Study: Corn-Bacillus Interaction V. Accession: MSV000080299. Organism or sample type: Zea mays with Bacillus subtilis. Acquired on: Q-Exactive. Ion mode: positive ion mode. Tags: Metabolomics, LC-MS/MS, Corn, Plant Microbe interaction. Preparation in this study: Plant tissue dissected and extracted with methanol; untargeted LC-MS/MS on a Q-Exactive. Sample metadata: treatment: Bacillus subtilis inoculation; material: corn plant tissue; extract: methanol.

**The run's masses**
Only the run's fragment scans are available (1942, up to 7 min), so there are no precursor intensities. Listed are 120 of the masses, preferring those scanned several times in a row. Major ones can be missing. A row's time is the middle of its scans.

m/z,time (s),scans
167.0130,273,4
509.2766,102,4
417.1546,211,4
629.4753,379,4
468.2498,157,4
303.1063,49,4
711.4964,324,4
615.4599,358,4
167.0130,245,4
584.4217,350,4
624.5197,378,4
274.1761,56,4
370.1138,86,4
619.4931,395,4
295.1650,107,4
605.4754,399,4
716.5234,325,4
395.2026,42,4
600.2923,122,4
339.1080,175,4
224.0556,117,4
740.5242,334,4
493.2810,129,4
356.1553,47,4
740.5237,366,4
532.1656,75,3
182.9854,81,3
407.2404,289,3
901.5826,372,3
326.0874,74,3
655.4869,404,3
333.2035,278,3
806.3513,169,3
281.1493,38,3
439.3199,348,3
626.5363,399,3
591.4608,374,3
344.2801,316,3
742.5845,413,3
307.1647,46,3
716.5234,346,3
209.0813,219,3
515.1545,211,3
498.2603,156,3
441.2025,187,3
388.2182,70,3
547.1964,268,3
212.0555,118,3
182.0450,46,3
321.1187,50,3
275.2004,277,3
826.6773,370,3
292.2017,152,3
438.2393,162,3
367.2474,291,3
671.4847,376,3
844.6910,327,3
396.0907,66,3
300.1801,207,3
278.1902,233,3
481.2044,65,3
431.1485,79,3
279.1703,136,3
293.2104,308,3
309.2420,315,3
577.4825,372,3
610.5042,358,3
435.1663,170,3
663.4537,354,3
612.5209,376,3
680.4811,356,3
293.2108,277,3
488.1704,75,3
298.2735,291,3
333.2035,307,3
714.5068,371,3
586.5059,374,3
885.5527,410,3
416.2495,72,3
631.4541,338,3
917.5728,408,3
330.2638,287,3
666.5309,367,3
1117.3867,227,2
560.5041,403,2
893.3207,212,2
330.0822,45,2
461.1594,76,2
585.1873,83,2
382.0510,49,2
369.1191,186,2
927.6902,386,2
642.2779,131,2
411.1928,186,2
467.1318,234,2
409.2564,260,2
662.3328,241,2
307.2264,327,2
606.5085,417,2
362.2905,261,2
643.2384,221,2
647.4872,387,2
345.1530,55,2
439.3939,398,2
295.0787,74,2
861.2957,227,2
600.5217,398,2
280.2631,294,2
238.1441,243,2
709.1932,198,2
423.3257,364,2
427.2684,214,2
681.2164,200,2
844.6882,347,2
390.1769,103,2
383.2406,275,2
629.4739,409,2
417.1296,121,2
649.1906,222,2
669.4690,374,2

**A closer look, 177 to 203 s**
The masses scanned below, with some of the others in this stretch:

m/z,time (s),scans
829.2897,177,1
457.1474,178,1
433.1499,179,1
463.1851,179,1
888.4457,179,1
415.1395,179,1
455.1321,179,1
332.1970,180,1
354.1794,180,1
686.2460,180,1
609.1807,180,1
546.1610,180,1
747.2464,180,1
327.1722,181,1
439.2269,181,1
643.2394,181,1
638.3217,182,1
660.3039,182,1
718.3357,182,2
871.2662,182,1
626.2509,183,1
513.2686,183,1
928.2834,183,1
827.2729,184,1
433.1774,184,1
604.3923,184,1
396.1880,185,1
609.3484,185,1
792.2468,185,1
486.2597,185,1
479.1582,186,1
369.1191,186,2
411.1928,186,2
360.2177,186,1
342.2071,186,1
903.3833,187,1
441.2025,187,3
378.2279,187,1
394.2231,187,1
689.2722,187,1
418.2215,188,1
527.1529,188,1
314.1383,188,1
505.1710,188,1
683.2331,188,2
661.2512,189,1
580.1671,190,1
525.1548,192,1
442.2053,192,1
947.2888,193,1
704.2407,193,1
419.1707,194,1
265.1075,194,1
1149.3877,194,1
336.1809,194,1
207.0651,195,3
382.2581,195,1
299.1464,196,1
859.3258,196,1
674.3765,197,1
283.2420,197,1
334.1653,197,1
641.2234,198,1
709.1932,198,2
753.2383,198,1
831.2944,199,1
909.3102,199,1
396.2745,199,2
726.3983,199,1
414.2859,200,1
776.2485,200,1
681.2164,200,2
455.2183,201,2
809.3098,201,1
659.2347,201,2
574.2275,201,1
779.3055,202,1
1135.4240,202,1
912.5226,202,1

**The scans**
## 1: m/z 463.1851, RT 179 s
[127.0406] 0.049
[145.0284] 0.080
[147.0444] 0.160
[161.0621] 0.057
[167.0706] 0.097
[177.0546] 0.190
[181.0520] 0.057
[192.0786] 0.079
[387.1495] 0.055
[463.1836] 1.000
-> Likely Diferuloyl putrescine, COc1cc(C=CC(=O)NCCCCNC(=O)C=Cc2ccc(O)c(OC)c2)ccc1O (C24H28N2O6, [M+Na]+). (p = 0.88). Class: Cinnamic acids and derivatives. Another ion of the same compound would help confirm this.
Fragment ions:
  463.1836 = C24H28N2NaO6+ (precursor)
  192.0786 = C12H11NNa+
  181.0520 = C12H7NO+•
  177.0546 = C10H9O3+ feruloyl acylium
  167.0706 = C9H11O3+
  147.0444 = C9H7O2+ coumaroyl acylium
  145.0284 = C9H5O2+

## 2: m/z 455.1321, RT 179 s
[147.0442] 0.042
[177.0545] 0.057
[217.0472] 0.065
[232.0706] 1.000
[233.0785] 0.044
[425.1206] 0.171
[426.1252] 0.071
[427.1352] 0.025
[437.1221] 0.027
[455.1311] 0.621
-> Ion C22H24NaO9+, likely [M+Na]+ of C22H24O9; structure open. Another ion of the same compound would help confirm this. (p = 0.89).
Fragment ions:
  455.1311 = C22H24NaO9+ (precursor)
  425.1206 = C21H22NaO8+ loss of CH2O
  233.0785 = C11H14NaO4+
  232.0706 = C11H13NaO4+•
  217.0472 = C10H10NaO4+
  177.0545 = C10H9O3+
  147.0442 = C9H7O2+

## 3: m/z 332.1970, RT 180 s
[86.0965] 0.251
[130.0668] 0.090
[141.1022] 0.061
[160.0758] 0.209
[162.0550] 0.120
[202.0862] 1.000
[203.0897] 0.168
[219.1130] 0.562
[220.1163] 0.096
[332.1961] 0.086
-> [M+H]+ of C18H25N3O3; a weak lead is COC(=O)C(Cc1c[nH]c2ccccc12)NC(=O)C(N)CC(C)C or something close to it. (p = 0.59). Class: Carboxylic acids and derivatives.
Fragment ions:
  332.1961 = C18H26N3O3+ (precursor)
  219.1130 = C12H15N2O2+
  202.0862 = C12H12NO2+
  162.0550 = C9H8NO2+
  160.0758 = C10H10NO+
  141.1022 = C7H13N2O+
  86.0965 = C5H12N+

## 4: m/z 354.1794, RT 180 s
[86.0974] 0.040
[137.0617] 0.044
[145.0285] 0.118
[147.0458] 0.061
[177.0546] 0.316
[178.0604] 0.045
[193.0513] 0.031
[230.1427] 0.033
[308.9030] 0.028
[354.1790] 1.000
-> Elutes with scan 3, and the two masses fit one molecule, C18H25N3O3, as [M+H]+ there and [M+Na]+ here. [M+Na]+ of C18H25N3O3; a weak lead is COC(=O)C(Cc1c[nH]c2ccccc12)NC(=O)C(N)CC(C)C or something close to it. (p = 0.55). Class: Carboxylic acids and derivatives. Another ion of the same compound would help confirm this.
Fragment ions:
  354.1790 = C18H25N3NaO3+ (precursor)
  230.1427 = C14H18N2O+•
  177.0546 = C10H9O3+
  145.0285 = C9H5O2+
  86.0974 = C5H12N+

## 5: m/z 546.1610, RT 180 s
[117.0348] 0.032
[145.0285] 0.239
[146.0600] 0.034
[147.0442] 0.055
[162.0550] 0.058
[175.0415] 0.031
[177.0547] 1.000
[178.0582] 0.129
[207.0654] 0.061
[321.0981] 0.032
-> Best ion formula, uncertain: C26H28NO12+. (p = 0.74).
Fragment ions:
  207.0654 = C11H11O4+
  177.0547 = C10H9O3+
  162.0550 = C9H8NO2+
  147.0442 = C9H7O2+
  145.0285 = C9H5O2+

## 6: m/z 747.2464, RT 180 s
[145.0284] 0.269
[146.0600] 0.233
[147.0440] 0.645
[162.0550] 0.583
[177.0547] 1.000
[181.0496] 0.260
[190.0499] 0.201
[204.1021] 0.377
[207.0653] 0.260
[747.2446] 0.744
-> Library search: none. Formula: undetermined.

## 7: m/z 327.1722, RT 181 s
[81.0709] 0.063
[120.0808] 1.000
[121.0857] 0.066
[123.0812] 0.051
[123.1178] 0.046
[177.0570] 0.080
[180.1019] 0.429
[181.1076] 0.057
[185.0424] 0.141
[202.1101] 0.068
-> [M+H]+ of C19H22N2O3; probably COC(=O)C(Cc1ccccc1)NC(=O)C(N)Cc1ccccc1 or a near isomer. (p = 0.75). Class: Carboxylic acids and derivatives.
Fragment ions:
  180.1019 = C10H14NO2+
  123.1178 = C9H15+
  123.0812 = C8H11O+
  120.0808 = C8H10N+
  81.0709 = C6H9+

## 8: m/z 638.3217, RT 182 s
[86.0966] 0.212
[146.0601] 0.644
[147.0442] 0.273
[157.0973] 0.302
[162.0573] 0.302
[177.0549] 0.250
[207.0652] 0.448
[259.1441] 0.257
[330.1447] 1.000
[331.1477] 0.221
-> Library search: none. Formula: undetermined. Low-mass fragments fit 86.0966 C5H12N+. Possible markers: 86.0966 (leucine or isoleucine immonium).

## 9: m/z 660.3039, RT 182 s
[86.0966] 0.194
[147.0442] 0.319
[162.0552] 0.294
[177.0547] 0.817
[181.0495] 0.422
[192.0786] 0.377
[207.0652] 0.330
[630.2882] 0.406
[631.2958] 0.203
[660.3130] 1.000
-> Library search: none. Formula: undetermined. Low-mass fragments fit 86.0966 C5H12N+. Possible markers: 86.0966 (leucine or isoleucine immonium).

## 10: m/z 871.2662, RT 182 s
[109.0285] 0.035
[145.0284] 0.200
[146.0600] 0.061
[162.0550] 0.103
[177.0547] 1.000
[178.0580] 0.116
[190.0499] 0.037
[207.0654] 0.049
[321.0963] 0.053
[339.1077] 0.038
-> [M+H]+ of C42H46O20; a weak lead is COc1cc(C=CC(=O)OCC2OC(CO)(OC3OC(CO)C(O)C(O)C3O)C(OC(=O)C=Cc3ccc(O)c(OC)c3)C2OC(=O)C=Cc2ccc(O)c(OC)c2)ccc1O or something close to it. (p = 0.50). Class: Cinnamic acids and derivatives.
Fragment ions:
  321.0963 = C16H17O7+
  207.0654 = C11H11O4+
  177.0547 = C10H9O3+
  145.0284 = C9H5O2+

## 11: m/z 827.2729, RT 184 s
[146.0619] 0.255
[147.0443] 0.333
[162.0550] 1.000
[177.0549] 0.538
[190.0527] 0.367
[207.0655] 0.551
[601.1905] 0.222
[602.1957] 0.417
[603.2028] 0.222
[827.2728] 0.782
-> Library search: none. Formula: undetermined.

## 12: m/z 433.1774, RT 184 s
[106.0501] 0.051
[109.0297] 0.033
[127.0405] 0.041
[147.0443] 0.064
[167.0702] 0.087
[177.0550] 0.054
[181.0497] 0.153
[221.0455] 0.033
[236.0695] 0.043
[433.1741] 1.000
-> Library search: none. Formula: undetermined. Low-mass fragments fit 106.0501 C3H8NO3+.

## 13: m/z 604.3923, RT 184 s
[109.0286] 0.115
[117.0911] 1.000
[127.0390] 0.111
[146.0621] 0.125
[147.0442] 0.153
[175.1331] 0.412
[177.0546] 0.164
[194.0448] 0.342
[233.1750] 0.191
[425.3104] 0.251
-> Best ion formula, uncertain: C27H58NO13+. (p = 0.81).
Fragment ions:
  425.3104 = C21H45O8+
  233.1750 = C12H25O4+
  194.0448 = C9H8NO4+
  177.0546 = C10H9O3+
  175.1331 = C9H19O3+
  147.0442 = C9H7O2+
  127.0390 = C6H7O3+
  117.0911 = C6H13O2+
  109.0286 = C6H5O2+

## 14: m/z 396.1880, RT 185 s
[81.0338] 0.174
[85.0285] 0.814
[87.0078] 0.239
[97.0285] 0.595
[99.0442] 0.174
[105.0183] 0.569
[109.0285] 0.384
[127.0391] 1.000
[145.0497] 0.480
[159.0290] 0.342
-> Best ion formula, uncertain: C16H30NO10+. (p = 0.52).
Ranked candidates for C16H26O10 [M+NH4]+:
  CCCCCCC(=O)OC1OC(COC(=O)CC(=O)O)C(O)C(O)C1O (in silico): 0.14
  other: 0.86
Fragment ions:
  159.0290 = C6H7O5+
  145.0497 = C6H9O4+
  127.0391 = C6H7O3+
  109.0285 = C6H5O2+
  105.0183 = C3H5O4+
  99.0442 = C5H7O2+
  97.0285 = C5H5O2+
  87.0078 = C3H3O3+
  85.0285 = C4H5O2+
  81.0338 = C5H5O+

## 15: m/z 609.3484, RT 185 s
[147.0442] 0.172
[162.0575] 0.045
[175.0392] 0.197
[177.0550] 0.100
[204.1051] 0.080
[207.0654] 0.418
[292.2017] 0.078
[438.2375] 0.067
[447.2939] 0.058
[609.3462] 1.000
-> Best ion formula, uncertain: C27H54NaO13+. Another ion of the same compound would help confirm this. (p = 0.74).
Fragment ions:
  609.3462 = C27H54NaO13+ (precursor)
  447.2939 = C21H44NaO8+
  207.0654 = C11H11O4+
  177.0550 = C10H9O3+
  175.0392 = C10H7O3+
  147.0442 = C9H7O2+

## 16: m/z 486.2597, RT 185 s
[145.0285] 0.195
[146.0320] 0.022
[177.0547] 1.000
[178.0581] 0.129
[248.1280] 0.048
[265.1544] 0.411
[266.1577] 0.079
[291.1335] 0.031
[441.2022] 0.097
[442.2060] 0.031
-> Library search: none. Formula candidates: C26H36N3O6+ 0.27.

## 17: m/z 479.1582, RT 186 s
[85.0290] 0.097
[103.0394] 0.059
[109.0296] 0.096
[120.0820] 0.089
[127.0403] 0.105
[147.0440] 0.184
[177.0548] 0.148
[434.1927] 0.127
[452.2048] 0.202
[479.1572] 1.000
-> Best ion formula, uncertain: C24H28KN2O6+. Another ion of the same compound would help confirm this. (p = 0.60).
Fragment ions:
  479.1572 = C24H28KN2O6+ (precursor)
  177.0548 = C10H9O3+
  147.0440 = C9H7O2+
  103.0394 = C4H7O3+
  85.0290 = C4H5O2+

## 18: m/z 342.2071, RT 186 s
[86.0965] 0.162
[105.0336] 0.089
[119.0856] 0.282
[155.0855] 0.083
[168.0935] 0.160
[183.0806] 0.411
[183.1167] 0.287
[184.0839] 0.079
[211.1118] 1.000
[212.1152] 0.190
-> Best ion formula, uncertain: C21H28NO3+. (p = 0.67).
Fragment ions:
  211.1118 = C15H15O+
  183.1167 = C14H15+
  183.0806 = C13H11O+
  168.0935 = C13H12+•
  155.0855 = C12H11+
  119.0856 = C9H11+
  105.0336 = C7H5O+
  86.0965 = C5H12N+

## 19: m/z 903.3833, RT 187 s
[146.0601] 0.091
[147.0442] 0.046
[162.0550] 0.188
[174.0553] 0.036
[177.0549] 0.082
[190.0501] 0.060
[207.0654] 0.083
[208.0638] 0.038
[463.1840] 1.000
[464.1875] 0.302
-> Likely Diferuloyl putrescine, COc1cc(C=CC(=O)NCCCCNC(=O)C=Cc2ccc(O)c(OC)c2)ccc1O (C24H28N2O6, [2M+Na]+). Another ion of the same compound would help confirm this. (p = 0.76).
Fragment ions:
  190.0501 = C10H8NO3+
  177.0549 = C10H9O3+ feruloyl acylium
  162.0550 = C9H8NO2+
  147.0442 = C9H7O2+ coumaroyl acylium
  146.0601 = C9H8NO+

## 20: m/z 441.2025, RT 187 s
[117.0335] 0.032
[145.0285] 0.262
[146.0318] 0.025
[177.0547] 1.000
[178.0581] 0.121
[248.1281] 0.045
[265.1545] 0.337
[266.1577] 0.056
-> Diferuloyl putrescine, C24H28N2O6, [M+H]+, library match (level 2). SMILES C(=Cc1ccc(O)c(OC)c1)C(=O)NCCCCNC(=O)C=Cc1ccc(O)c(OC)c1. Belongs to Benzenoids > Phenols.
Fragment ions:
  265.1545 = C14H21N2O3+ (piece *NCCCCNC(=O)C=Cc1ccc(O)c(OC)c1)
  248.1281 = C14H18NO3+ (piece *CCCCNC(=O)C=Cc1ccc(O)c(OC)c1)
  177.0547 = C10H9O3+ feruloyl acylium
  145.0285 = C9H5O2+
  117.0335 = C8H5O+

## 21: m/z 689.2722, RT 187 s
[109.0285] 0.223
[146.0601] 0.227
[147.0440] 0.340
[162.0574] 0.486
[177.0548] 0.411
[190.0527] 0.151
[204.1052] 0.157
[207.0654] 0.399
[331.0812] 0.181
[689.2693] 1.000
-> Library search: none. Formula: undetermined.

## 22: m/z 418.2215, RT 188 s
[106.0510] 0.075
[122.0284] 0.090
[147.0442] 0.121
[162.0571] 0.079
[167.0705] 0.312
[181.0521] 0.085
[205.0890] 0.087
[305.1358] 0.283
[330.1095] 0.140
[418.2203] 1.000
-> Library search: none. Formula: undetermined.

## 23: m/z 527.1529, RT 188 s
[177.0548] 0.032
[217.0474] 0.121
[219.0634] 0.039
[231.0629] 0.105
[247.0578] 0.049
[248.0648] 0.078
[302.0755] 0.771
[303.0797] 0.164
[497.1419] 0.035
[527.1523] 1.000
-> Ion C25H28NaO11+, likely [M+Na]+ of C25H28O11; structure open. (p = 0.71).
Fragment ions:
  527.1523 = C25H28NaO11+ (precursor)
  497.1419 = C24H26NaO10+ loss of CH2O
  302.0755 = C14H15NaO6+•
  248.0648 = C11H13NaO5+•
  247.0578 = C11H12NaO5+
  231.0629 = C11H12NaO4+
  219.0634 = C10H12NaO4+
  217.0474 = C10H10NaO4+
  177.0548 = C10H9O3+

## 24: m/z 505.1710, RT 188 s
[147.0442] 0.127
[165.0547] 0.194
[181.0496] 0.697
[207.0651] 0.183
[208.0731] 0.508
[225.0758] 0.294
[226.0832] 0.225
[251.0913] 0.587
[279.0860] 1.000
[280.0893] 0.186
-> Elutes with scan 23, and together they fit one molecule, C25H28O11, as [M+Na]+ there and [M+H]+ here. The ion is then C25H29O11+.
Fragment ions:
  279.0860 = C14H15O6+
  251.0913 = C13H15O5+
  226.0832 = C11H14O5+•
  225.0758 = C11H13O5+
  208.0731 = C11H12O4+•
  207.0651 = C11H11O4+
  181.0496 = C9H9O4+
  165.0547 = C9H9O3+
  147.0442 = C9H7O2+

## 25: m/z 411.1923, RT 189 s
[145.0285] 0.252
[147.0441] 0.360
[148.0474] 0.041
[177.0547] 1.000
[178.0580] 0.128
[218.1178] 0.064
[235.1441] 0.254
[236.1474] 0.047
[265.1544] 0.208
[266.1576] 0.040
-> Likely COc1cc(C=CC(=O)NCCCCNC(=O)C=Cc2ccc(O)cc2)ccc1O (C23H26N2O5, [M+H]+). (p = 0.71). Class: Cinnamic acids and derivatives.
Ranked candidates for C23H26N2O5 [M+H]+:
  COc1cc(C=CC(=O)NCCCCNC(=O)C=Cc2ccc(O)cc2)ccc1O: 0.71
  Coumaroyl feruloylputrescine, COc1cc(C=CC(=O)N(CCCCN)C(=O)C=Cc2ccc(O)cc2)ccc1O: 0.04
  other: 0.25
Fragment ions:
  265.1544 = C14H21N2O3+
  235.1441 = C13H19N2O2+ (piece *NCCCCNC(=O)C=Cc1ccc(O)cc1)
  218.1178 = C13H16NO2+ (piece *CCCCNC(=O)C=Cc1ccc(O)cc1)
  177.0547 = C10H9O3+ feruloyl acylium
  147.0441 = C9H7O2+ coumaroyl acylium
  145.0285 = C9H5O2+

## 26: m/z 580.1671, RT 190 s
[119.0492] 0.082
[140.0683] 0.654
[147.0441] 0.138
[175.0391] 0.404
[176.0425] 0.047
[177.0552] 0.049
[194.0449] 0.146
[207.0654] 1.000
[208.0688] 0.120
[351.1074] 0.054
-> Best ion formula, uncertain: C26H30NO14+. (p = 0.51).
Fragment ions:
  351.1074 = C17H19O8+
  207.0654 = C11H11O4+
  194.0449 = C9H8NO4+
  177.0552 = C10H9O3+
  175.0391 = C10H7O3+
  147.0441 = C9H7O2+
  119.0492 = C8H7O+

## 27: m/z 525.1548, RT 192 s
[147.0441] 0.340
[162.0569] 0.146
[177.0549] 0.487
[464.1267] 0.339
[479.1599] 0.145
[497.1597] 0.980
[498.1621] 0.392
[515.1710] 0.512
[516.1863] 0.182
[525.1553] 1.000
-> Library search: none. Formula: undetermined. Neutral losses: CO to 497.1597.

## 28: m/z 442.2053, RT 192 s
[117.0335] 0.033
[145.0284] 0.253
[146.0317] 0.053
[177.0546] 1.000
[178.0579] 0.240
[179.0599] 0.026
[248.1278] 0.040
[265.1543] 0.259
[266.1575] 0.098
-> Tentatively Diferuloyl putrescine, COc1cc(C=CC(=O)NCCCCNC(=O)C=Cc2ccc(O)c(OC)c2)ccc1O (C24H28N2O6, [M+H]+). The selected precursor is its M+1 isotope peak. (p = 0.56)

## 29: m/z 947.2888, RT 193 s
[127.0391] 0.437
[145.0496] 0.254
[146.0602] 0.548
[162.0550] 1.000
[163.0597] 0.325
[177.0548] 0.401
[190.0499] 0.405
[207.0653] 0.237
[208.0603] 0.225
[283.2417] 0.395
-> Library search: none. Formula: undetermined.

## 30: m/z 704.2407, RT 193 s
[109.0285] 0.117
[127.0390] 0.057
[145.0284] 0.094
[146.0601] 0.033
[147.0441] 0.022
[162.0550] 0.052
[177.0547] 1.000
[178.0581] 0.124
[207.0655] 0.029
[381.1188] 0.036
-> Ion C30H42NO18+, likely [M+NH4]+ of C30H38O18; structure open. (p = 0.82). Class: Carboxylic acids and derivatives.
Ranked candidates for C30H38O18 [M+NH4]+:
  COc1cc(C=CC(=O)OCC2OC(COC(C)=O)(OC3OC(COC(C)=O)C(OC(C)=O)C(O)C3OC(C)=O)C(O)C2O)ccc1O: 0.11
  COc1cc(C=CC(=O)OC2C(O)C(CO)OC2(COC(C)=O)OC2OC(COC(C)=O)C(O)C(OC(C)=O)C2OC(C)=O)ccc1O: 0.06
  COc1cc(C=CC(=O)OCC2OC(COC(C)=O)(OC3OC(COC(C)=O)C(OC(C)=O)C(OC(C)=O)C3O)C(O)C2O)ccc1O (in silico): 0.03
  other: 0.80
Fragment ions:
  177.0547 = C10H9O3+
  162.0550 = C9H8NO2+
  145.0284 = C9H5O2+
  127.0390 = C6H7O3+
  109.0285 = C6H5O2+

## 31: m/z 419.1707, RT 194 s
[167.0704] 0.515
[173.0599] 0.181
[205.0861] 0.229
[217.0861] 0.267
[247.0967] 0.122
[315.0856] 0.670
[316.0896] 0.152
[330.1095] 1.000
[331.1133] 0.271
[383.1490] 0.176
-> [M+H]+ of C22H26O8; probably syringaresinol, COc1cc(C2OCC3C(c4cc(OC)c(O)c(OC)c4)OCC23)cc(OC)c1O or a near isomer. (p = 0.80).
Ranked candidates for C22H26O8 [M+H]+:
  syringaresinol, COc1cc(C2OCC3C(c4cc(OC)c(O)c(OC)c4)OCC23)cc(OC)c1O: 0.42
  other: 0.58
Fragment ions:
  383.1490 = C22H23O6+ loss of 2 H2O
  330.1095 = C18H18O6+•
  315.0856 = C17H15O6+
  247.0967 = C14H15O4+
  217.0861 = C13H13O3+
  205.0861 = C12H13O3+
  173.0599 = C11H9O2+
  167.0704 = C9H11O3+

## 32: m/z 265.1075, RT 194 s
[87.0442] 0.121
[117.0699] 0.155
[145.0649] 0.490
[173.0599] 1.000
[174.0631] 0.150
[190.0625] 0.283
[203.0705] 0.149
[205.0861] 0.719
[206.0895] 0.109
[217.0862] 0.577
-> The ion is C14H17O5+. (p = 1.00).
Fragment ions:
  217.0862 = C13H13O3+ loss of CH4O2
  205.0861 = C12H13O3+ loss of C2H4O2
  203.0705 = C12H11O3+ loss of C2H6O2
  190.0625 = C11H10O3+•
  173.0599 = C11H9O2+ loss of C3H8O3
  145.0649 = C10H9O+
  117.0699 = C9H9+
  87.0442 = C4H7O2+

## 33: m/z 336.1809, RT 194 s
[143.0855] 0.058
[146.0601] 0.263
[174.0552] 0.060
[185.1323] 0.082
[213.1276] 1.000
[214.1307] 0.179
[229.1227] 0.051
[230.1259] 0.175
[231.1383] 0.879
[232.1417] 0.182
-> The ion is C18H26NO5+. (p = 1.00).
Fragment ions:
  231.1383 = C15H19O2+
  229.1227 = C15H17O2+
  213.1276 = C15H17O+
  185.1323 = C14H17+
  174.0552 = C10H8NO2+
  146.0601 = C9H8NO+
  143.0855 = C11H11+

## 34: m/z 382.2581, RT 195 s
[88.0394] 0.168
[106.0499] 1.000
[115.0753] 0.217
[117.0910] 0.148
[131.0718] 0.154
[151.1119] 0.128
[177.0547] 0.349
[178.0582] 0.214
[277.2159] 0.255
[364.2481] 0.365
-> Ion C21H36NO5+, likely [M+H]+ of C21H35NO5; structure open. (p = 0.97). Class: Carboxylic acids and derivatives.
Fragment ions:
  364.2481 = C21H34NO4+ loss of H2O
  277.2159 = C18H29O2+
  177.0547 = C10H9O3+
  151.1119 = C10H15O+
  117.0910 = C6H13O2+
  115.0753 = C6H11O2+
  106.0499 = C3H8NO3+
  88.0394 = C3H6NO2+

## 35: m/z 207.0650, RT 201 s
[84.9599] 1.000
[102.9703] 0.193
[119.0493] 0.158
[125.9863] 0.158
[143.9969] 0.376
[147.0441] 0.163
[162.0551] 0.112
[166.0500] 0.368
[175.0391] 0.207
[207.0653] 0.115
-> Likely calcium adduct ion: CaC5H15N2O4+. May be an in-source fragment. (p = 0.87)

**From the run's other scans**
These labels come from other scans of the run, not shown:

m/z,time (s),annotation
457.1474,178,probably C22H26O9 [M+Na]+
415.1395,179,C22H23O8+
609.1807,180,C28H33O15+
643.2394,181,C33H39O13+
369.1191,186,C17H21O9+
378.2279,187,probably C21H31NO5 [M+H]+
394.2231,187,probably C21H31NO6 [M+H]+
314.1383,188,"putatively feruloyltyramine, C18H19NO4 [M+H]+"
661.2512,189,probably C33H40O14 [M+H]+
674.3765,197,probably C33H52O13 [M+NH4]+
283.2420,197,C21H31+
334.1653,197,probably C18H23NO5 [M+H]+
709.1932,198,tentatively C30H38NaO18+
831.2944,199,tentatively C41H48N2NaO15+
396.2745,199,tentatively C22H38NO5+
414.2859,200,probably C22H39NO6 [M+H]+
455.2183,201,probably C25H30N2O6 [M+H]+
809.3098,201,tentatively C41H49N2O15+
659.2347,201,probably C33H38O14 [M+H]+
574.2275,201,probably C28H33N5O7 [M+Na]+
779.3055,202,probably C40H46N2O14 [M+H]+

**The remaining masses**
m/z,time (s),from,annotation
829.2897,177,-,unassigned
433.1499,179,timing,probably [M+H]+ of the molecule that gives 455.1321 (C22H24O9)
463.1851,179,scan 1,"likely Diferuloyl putrescine, C24H28N2O6 [M+Na]+"
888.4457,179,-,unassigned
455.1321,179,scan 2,probably C22H24O9 [M+Na]+
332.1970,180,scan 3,"tentatively COC(=O)C(Cc1c[nH]c2ccccc12)NC(=O)C(N)CC(C)C or an isomer, C18H25N3O3 [M+H]+"
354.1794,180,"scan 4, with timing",probably [M+Na]+ of the molecule that gives 332.1970 (tentatively COC(=O)C(Cc1c[nH]c2ccccc12)NC(=O)C(N)CC(C)C or an isomer)
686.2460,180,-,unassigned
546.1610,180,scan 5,tentatively C26H28NO12+
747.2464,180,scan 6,unassigned
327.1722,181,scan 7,"likely COC(=O)C(Cc1ccccc1)NC(=O)C(N)Cc1ccccc1 or an isomer, C19H22N2O3 [M+H]+"
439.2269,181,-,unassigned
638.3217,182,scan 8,unassigned
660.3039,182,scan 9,unassigned
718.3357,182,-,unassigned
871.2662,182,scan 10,"tentatively COc1cc(C=CC(=O)OCC2OC(CO)(OC3OC(CO)C(O)C(O)C3O)C(OC(=O)C=Cc3ccc(O)c(OC)c3)C2OC(=O)C=Cc2ccc(O)c(OC)c2)ccc1O or an isomer, C42H46O20 [M+H]+"
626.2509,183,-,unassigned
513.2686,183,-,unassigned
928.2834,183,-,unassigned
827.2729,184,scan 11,unassigned
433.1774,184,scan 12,unassigned
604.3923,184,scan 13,tentatively C27H58NO13+
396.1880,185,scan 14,tentatively C16H30NO10+
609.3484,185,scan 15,tentatively C27H54NaO13+
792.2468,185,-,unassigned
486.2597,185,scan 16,unassigned
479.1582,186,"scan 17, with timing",probably [M+K]+ of the molecule that gives 441.2025 (putatively Diferuloyl putrescine)
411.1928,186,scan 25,"likely COc1cc(C=CC(=O)NCCCCNC(=O)C=Cc2ccc(O)cc2)ccc1O, C23H26N2O5 [M+H]+"
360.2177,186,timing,probably [M+H-H2O]+ of the molecule that gives 378.2279 (C21H31NO5)
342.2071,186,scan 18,tentatively C21H28NO3+
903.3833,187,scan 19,"likely Diferuloyl putrescine, C24H28N2O6 [2M+Na]+"
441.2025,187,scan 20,"putatively Diferuloyl putrescine, C24H28N2O6 [M+H]+"
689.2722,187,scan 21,unassigned
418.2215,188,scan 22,unassigned
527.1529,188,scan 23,probably C25H28O11 [M+Na]+
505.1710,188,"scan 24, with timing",probably [M+H]+ of the molecule that gives 527.1529 (C25H28O11)
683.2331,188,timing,probably [M+Na]+ of the molecule that gives 661.2512 (C33H40O14)
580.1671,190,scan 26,tentatively C26H30NO14+
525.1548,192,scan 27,unassigned
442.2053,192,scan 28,perhaps an isotope peak of C24H29N2O6+
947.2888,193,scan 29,unassigned
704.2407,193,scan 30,probably C30H38O18 [M+NH4]+
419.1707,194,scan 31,"likely syringaresinol or an isomer, C22H26O8 [M+H]+"
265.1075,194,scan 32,C14H17O5+
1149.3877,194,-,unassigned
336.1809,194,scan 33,C18H26NO5+
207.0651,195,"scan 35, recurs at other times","probably a calcium adduct ion (perhaps background, or a peak's tail)"
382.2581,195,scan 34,probably C21H35NO5 [M+H]+
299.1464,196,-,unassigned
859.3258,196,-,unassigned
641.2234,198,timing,probably [M+H-H2O]+ of the molecule that gives 659.2347 (C33H38O14)
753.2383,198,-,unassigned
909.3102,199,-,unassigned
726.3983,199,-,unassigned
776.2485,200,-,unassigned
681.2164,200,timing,probably [M+Na]+ of the molecule that gives 659.2347 (C33H38O14)
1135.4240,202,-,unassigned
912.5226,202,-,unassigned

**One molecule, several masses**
- At 179 s, 2 masses probably come from one molecule, C22H24O9: 455.1321 [M+Na]+ and 433.1499 [M+H]+.
- At 180 s, 2 masses probably come from one molecule, tentatively COC(=O)C(Cc1c[nH]c2ccccc12)NC(=O)C(N)CC(C)C or an isomer (C18H25N3O3): 332.1970 [M+H]+ and 354.1794 [M+Na]+.
- At 187 s, 2 masses probably come from one molecule, putatively Diferuloyl putrescine (C24H28N2O6): 441.2025 [M+H]+ and 479.1582 [M+K]+.
- At 187 s, 2 masses probably come from one molecule, C21H31NO5: 378.2279 [M+H]+ and 360.2177 [M+H-H2O]+.
- At 188 s, 2 masses probably come from one molecule, C25H28O11: 527.1529 [M+Na]+ and 505.1710 [M+H]+.
- At 189 s, 2 masses probably come from one molecule, C33H40O14: 661.2512 [M+H]+ and 683.2331 [M+Na]+.
- At 201 s, 3 masses probably come from one molecule, C33H38O14: 659.2347 [M+H]+, 681.2164 [M+Na]+ and 641.2234 [M+H-H2O]+.